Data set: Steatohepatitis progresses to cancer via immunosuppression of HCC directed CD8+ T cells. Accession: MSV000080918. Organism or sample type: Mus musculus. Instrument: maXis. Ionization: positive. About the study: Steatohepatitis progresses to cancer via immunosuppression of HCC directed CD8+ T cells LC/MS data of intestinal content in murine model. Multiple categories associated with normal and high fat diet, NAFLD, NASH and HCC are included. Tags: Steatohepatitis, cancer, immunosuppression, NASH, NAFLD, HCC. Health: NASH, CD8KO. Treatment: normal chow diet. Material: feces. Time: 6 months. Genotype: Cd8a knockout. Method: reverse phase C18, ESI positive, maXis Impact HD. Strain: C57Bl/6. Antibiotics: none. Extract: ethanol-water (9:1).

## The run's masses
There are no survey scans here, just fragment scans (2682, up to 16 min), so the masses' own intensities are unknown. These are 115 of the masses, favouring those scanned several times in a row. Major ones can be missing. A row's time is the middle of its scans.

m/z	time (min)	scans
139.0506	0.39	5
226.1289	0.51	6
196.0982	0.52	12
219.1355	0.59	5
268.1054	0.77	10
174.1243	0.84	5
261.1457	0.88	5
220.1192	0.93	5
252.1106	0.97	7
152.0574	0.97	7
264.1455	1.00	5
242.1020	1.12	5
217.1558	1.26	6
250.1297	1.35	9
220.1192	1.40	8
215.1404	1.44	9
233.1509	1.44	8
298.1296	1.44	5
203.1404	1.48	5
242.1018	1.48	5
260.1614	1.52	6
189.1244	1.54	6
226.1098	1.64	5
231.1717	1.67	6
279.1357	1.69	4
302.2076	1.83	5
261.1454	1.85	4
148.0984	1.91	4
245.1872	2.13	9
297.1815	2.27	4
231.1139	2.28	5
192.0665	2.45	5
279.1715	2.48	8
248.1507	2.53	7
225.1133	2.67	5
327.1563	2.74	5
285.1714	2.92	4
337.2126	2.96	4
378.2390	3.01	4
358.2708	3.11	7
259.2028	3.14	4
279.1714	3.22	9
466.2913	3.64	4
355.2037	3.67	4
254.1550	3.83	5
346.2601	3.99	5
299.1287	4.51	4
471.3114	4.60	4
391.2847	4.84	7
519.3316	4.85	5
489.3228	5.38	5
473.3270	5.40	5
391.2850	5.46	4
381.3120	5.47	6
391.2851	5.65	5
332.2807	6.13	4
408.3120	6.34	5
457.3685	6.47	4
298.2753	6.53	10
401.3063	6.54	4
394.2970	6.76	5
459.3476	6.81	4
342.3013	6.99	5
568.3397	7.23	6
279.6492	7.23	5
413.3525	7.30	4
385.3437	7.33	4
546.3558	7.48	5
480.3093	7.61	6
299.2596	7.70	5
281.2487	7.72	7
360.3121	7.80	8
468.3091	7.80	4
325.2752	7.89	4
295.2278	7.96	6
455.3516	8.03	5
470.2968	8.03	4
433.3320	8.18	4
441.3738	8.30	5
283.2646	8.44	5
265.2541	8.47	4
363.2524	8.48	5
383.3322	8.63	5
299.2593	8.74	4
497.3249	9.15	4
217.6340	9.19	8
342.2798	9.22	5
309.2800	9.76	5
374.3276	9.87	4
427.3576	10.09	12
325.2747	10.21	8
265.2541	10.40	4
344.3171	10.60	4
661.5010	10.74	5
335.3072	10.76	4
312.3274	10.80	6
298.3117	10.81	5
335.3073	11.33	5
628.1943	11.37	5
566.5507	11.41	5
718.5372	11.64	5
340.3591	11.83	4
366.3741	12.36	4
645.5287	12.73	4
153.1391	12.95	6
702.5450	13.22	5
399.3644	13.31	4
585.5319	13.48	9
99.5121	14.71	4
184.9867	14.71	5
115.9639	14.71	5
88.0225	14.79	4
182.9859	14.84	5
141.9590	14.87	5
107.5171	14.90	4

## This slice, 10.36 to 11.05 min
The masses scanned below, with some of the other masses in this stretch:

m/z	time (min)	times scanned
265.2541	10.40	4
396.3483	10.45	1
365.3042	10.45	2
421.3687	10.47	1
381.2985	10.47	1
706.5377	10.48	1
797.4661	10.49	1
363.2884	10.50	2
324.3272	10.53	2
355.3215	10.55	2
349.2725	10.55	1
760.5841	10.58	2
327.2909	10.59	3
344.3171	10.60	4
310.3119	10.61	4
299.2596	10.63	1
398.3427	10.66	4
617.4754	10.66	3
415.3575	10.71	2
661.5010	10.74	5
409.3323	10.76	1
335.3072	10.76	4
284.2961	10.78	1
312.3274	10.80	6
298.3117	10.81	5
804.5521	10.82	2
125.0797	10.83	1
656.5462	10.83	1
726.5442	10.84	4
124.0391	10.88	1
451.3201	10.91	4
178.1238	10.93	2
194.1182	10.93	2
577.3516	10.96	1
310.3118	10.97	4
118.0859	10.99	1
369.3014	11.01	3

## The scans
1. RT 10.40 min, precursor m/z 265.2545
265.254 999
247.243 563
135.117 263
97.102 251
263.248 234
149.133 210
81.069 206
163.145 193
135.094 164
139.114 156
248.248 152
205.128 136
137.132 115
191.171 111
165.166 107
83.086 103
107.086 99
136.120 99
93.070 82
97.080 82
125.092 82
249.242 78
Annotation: Tentative composition C18H33O+.
Peaks:
- 265.254: precursor
- 247.243: C18H31+ (loss of H2O)
- 149.133: C11H17+
- 137.132: C10H17+
- 135.117: C10H15+
- 107.086: C8H11+
- 97.102: C7H13+
- 93.070: C7H9+
- 83.086: C6H11+
- 81.069: C6H9+

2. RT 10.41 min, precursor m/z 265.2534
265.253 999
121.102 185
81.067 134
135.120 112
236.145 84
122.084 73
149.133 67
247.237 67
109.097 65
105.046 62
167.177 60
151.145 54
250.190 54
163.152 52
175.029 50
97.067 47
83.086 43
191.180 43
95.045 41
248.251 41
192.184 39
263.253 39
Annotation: The ion is C18H33O+.

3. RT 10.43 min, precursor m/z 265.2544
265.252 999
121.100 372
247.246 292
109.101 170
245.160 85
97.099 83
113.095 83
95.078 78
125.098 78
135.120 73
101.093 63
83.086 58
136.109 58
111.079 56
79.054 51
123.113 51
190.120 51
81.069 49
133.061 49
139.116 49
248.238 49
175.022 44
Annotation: C18H33O+; most likely C18H32O as [M+H]+. No structure assigned.

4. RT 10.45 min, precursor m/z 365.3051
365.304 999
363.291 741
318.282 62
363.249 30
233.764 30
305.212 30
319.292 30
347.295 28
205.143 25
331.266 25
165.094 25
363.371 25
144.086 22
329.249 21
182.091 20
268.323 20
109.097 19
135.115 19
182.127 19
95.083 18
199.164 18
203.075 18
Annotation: Tentative composition C23H41O3+.

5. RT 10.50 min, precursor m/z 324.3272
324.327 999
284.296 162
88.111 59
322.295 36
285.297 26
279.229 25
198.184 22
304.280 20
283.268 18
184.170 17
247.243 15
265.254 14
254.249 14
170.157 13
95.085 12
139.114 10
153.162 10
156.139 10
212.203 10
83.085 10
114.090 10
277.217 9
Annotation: Tentatively amylamine-C16:1, CCCCCCC=CCCCCCCCC(=O)NCCCCC or a related isomer (C21H41NO, [M+H]+).
Structure candidates for C21H41NO [M+H]+, most likely first:
- amylamine-C16:1, CCCCCCC=CCCCCCCCC(=O)NCCCCC (19%)
- N-propyloctadec-9-enamide, CCCCCCCCC=CCCCCCCCC(=O)NCCC (6%)
- other (75%)
Peaks:
- 324.327: precursor
- 284.296: C18H38NO+ (loss of C3H4)
- 265.254: C18H33O+ (loss of C3H9N)
- 254.249: C16H32NO+ (loss of C5H10)
- 247.243: C18H31+
- 198.184: C12H24NO+
- 184.170: C11H22NO+
- 156.139: C9H18NO+
- 114.090: C6H12NO+
- 95.085: C7H11+
- 88.111: C5H14N+
- 83.085: C6H11+

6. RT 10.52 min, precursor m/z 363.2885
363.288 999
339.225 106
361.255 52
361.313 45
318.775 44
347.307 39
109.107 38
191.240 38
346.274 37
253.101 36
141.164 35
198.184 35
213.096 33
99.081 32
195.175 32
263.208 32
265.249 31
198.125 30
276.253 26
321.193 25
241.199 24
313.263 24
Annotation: Tentative composition C21H40NaO3+. Another ion of the same compound would help confirm this.

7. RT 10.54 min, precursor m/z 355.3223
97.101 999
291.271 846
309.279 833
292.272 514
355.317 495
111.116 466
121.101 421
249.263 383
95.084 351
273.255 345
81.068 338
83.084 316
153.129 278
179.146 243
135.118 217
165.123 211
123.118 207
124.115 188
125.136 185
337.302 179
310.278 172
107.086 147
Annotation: C22H43O3+; most likely C22H42O3 as [M+H]+. No structure assigned.

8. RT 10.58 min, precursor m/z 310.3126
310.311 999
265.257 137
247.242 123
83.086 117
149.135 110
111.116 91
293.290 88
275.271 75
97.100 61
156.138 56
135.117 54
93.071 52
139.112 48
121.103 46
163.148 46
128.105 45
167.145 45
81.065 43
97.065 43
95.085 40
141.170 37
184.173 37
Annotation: Tentative composition C20H40NO+.

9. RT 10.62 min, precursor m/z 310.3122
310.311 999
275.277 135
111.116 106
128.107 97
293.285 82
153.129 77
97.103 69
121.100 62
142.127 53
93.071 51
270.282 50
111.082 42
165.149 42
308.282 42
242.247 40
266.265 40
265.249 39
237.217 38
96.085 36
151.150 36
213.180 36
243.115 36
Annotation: Tentative composition C20H40NO+.

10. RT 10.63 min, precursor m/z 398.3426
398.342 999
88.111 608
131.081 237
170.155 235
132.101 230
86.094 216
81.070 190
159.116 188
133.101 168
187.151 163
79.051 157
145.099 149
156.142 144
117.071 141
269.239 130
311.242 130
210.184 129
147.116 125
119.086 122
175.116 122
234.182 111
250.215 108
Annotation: Tentative composition C27H44NO+. This scan alone may not settle the call.

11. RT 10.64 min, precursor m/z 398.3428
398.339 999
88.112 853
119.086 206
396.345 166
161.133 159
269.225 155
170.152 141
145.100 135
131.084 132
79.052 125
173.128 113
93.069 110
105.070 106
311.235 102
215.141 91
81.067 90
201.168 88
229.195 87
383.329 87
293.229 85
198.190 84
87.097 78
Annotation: Tentative composition C27H44NO+.
Peaks:
- 398.339: precursor
- 269.225: C20H29+
- 229.195: C17H25+
- 161.133: C12H17+
- 145.100: C11H13+
- 119.086: C9H11+
- 105.070: C8H9+
- 93.069: C7H9+
- 88.112: C5H14N+

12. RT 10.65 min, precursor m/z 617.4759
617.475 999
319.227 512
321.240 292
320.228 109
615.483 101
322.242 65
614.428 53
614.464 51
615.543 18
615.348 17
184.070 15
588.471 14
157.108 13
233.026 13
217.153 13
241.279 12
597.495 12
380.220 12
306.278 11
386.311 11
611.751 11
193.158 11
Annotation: Tentative composition C36H66NaO6+. This scan alone may not settle the call.
Peaks:
- 617.475: precursor
- 321.240: C18H34NaO3+

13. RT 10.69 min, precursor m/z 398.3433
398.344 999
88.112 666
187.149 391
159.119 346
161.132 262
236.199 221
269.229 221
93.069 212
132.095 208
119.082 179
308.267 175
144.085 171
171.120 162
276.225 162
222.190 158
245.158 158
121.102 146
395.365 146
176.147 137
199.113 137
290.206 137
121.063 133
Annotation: Tentative composition C27H44NO+.

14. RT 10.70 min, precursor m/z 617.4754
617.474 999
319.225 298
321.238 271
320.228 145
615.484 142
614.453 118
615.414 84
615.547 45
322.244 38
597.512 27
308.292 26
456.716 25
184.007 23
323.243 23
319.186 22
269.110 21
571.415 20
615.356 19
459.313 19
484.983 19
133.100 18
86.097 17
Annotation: Tentative composition C36H66NaO6+.

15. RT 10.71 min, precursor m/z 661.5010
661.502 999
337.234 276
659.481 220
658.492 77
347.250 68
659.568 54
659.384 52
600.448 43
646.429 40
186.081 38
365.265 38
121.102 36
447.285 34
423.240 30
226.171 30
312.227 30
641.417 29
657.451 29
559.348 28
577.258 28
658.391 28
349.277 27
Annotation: Candidate ion formulas, none certain: C35H69N2O9+, score 0.10. Small ions: 121.102 C9H13+.

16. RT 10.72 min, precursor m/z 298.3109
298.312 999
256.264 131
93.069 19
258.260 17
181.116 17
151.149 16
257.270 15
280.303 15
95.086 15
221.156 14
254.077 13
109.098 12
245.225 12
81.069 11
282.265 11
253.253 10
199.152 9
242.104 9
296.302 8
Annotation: C19H40NO+; most likely C19H39NO as [M+H]+. No structure assigned.
Peaks:
- 298.312: precursor
- 256.264: C16H34NO+ (loss of C3H6)
- 253.253: C17H33O+ (loss of C2H7N)
- 151.149: C11H19+
- 95.086: C7H11+
- 93.069: C7H9+
- 81.069: C6H9+

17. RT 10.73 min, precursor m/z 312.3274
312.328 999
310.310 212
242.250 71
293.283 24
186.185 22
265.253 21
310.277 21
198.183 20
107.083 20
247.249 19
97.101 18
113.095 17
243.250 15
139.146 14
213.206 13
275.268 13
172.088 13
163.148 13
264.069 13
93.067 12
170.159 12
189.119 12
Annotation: Tentative composition C20H42NO+.

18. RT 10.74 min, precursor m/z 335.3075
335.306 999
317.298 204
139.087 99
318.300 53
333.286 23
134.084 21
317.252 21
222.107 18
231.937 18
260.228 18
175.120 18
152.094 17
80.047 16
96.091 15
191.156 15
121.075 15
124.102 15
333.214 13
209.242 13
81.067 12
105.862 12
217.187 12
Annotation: Tentative composition C21H39N2O+. This scan alone may not settle the call.
Peaks:
- 335.306: precursor
- 317.298: C21H37N2+ (loss of H2O)
- 191.156: C12H19N2+
- 139.087: C7H11N2O+
- 121.075: C7H9N2+

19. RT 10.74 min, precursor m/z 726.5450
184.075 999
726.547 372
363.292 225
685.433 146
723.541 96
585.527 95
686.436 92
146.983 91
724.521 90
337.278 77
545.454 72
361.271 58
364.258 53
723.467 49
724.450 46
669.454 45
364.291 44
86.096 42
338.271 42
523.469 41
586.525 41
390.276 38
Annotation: Tentative composition C41H77NO7P+. This scan alone may not settle the call.
Peaks:
- 726.547: precursor
- 585.527: C39H69O3+
- 363.292: C23H39O3+
- 338.271: C20H36NO3+
- 86.096: C5H12N+

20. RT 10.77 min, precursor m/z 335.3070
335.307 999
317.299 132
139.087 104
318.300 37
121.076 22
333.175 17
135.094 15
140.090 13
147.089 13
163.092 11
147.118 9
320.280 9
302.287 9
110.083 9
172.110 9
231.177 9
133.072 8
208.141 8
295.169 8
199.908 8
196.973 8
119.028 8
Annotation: Tentative composition C21H39N2O+.

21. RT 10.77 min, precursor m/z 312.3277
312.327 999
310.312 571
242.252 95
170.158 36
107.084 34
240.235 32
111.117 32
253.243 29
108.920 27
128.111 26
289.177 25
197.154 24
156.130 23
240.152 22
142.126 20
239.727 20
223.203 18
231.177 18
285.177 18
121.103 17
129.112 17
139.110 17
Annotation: Tentative composition C20H42NO+. This scan alone may not settle the call.

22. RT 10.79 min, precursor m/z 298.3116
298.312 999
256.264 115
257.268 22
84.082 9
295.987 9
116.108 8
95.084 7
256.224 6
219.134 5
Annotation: C19H40NO+; most likely C19H39NO as [M+H]+. No structure assigned. Class: Fatty Acyls.
Structure candidates for C19H39NO [M+H]+, most likely first:
- Hexadecanoic acid propylamide, CCCCCCCCCCCCCCCC(=O)NCCC (15%)
- Palmitoylisopropylamide, CCCCCCCCCCCCCCCC(=O)NC(C)C (9%)
- other (76%)
Peaks:
- 298.312: precursor
- 256.264: C16H34NO+ (loss of C3H6)
- 116.108: C6H14NO+
- 84.082: C5H10N+

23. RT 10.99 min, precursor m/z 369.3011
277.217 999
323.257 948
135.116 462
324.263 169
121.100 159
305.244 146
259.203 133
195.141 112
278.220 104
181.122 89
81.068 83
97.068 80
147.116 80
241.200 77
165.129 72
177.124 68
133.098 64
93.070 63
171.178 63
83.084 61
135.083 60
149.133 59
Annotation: Tentative composition C22H41O4+. This scan alone may not settle the call.

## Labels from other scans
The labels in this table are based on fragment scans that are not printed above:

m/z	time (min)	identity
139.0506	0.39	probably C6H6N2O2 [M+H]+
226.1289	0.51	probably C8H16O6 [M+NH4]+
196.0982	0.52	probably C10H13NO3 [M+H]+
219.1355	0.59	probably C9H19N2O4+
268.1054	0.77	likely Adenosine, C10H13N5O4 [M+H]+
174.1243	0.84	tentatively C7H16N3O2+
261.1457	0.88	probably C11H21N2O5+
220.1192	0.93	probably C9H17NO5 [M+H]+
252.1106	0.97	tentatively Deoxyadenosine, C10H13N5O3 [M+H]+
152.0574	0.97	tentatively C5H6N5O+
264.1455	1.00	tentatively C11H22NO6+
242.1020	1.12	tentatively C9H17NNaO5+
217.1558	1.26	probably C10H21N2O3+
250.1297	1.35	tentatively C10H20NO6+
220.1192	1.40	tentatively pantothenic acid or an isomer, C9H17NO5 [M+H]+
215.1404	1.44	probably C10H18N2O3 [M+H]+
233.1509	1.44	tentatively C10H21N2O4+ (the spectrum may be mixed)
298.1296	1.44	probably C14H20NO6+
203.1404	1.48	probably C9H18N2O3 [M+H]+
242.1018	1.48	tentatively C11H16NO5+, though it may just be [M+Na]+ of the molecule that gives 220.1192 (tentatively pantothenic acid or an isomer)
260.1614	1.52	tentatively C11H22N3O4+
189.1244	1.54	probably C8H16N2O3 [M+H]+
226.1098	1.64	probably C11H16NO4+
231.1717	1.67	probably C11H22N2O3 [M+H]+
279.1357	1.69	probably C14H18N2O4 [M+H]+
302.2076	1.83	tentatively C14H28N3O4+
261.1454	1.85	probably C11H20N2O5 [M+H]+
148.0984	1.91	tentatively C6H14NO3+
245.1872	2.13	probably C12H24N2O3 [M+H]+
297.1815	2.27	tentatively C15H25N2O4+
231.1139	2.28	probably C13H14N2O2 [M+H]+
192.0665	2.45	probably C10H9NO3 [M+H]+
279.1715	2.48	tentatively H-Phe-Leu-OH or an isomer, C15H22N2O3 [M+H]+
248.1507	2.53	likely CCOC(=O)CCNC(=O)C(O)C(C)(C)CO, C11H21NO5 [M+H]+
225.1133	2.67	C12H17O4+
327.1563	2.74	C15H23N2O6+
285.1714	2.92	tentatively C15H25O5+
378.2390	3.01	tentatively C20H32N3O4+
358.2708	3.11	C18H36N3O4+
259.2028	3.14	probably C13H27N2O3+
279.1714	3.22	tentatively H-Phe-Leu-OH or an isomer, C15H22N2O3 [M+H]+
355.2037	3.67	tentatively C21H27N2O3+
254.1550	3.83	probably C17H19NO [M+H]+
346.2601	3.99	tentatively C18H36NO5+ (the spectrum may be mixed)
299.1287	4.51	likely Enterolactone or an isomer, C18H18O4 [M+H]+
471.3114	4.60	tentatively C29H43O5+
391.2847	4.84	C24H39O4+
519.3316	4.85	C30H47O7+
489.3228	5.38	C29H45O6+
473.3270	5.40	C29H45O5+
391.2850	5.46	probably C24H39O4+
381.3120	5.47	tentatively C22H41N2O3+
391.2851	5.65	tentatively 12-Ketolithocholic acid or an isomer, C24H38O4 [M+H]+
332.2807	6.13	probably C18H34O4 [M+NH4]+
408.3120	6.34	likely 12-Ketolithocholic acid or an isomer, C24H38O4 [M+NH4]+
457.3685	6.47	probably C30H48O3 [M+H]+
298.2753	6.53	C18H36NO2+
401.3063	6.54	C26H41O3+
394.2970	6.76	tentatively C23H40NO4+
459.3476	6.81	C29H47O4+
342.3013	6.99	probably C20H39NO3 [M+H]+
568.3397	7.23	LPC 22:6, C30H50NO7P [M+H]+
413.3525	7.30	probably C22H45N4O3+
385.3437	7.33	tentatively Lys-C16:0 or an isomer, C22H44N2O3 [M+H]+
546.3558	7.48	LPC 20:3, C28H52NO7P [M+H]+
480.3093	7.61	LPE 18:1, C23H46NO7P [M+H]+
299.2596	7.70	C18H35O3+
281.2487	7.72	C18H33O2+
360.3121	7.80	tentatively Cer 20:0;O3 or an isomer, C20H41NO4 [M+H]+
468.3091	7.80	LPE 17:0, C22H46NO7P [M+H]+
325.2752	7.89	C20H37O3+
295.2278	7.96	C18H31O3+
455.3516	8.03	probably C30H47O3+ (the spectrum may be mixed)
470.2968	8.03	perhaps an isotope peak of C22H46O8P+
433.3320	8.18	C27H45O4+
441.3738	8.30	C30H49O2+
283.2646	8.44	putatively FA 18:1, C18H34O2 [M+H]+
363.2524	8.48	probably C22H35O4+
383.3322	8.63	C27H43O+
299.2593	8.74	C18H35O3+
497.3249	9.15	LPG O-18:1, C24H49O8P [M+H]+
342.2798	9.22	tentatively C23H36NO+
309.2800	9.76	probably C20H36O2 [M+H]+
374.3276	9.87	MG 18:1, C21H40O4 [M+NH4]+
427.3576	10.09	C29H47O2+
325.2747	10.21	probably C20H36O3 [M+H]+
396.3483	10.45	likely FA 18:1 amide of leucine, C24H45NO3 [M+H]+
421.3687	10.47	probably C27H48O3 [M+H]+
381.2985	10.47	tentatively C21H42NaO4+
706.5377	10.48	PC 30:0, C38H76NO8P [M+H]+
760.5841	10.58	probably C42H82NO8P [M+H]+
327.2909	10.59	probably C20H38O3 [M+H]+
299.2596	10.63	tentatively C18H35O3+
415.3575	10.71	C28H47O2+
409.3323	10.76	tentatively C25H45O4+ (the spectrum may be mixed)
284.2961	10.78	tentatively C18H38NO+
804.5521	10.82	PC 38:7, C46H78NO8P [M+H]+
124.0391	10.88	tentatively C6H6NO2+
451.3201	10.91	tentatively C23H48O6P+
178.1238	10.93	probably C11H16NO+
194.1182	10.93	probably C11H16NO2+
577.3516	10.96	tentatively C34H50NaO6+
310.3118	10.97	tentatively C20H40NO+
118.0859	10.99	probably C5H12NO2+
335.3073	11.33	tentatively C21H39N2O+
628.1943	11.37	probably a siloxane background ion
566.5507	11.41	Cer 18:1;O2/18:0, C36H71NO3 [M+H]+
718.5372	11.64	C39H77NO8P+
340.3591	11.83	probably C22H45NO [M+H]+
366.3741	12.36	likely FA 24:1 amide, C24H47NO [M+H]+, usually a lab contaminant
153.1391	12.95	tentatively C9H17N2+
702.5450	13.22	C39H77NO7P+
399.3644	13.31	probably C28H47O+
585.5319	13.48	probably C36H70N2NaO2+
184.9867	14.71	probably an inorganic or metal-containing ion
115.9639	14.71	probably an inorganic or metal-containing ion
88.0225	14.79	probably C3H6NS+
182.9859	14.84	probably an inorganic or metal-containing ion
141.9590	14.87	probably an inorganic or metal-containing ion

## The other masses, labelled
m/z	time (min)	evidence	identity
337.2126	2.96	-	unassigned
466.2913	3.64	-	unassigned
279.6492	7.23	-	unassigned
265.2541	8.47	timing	probably [M+H-H2O]+ of the molecule that gives 283.2646 (putatively FA 18:1)
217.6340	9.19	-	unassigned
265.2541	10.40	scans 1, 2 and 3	probably C18H32O [M+H]+
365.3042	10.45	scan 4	tentatively C23H41O3+
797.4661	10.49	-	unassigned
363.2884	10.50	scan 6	tentatively C21H40NaO3+
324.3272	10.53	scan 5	tentatively amylamine-C16:1 or an isomer, C21H41NO [M+H]+
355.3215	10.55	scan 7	probably C22H42O3 [M+H]+
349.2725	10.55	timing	probably [M+Na]+ of the molecule that gives 327.2909 (C20H38O3)
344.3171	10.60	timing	probably [M+NH4]+ of the molecule that gives 327.2909 (C20H38O3)
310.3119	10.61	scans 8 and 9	tentatively C20H40NO+
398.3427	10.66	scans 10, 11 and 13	tentatively C27H44NO+
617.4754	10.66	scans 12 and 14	tentatively C36H66NaO6+
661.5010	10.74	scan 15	unassigned
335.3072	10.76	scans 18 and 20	tentatively C21H39N2O+
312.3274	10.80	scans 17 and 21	tentatively C20H42NO+
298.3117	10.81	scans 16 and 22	probably C19H39NO [M+H]+
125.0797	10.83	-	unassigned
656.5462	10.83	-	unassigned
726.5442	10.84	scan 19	tentatively C41H77NO7P+
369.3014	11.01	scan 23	tentatively C22H41O4+
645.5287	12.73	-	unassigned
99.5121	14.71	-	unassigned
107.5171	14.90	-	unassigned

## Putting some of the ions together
- At 8.44 min, 2 masses probably come from one molecule, putatively FA 18:1 (C18H34O2): 283.2646 [M+H]+ and 265.2541 [M+H-H2O]+.
- At 10.59 min, 3 masses probably come from one molecule, C20H38O3: 327.2909 [M+H]+, 349.2725 [M+Na]+ and 344.3171 [M+NH4]+.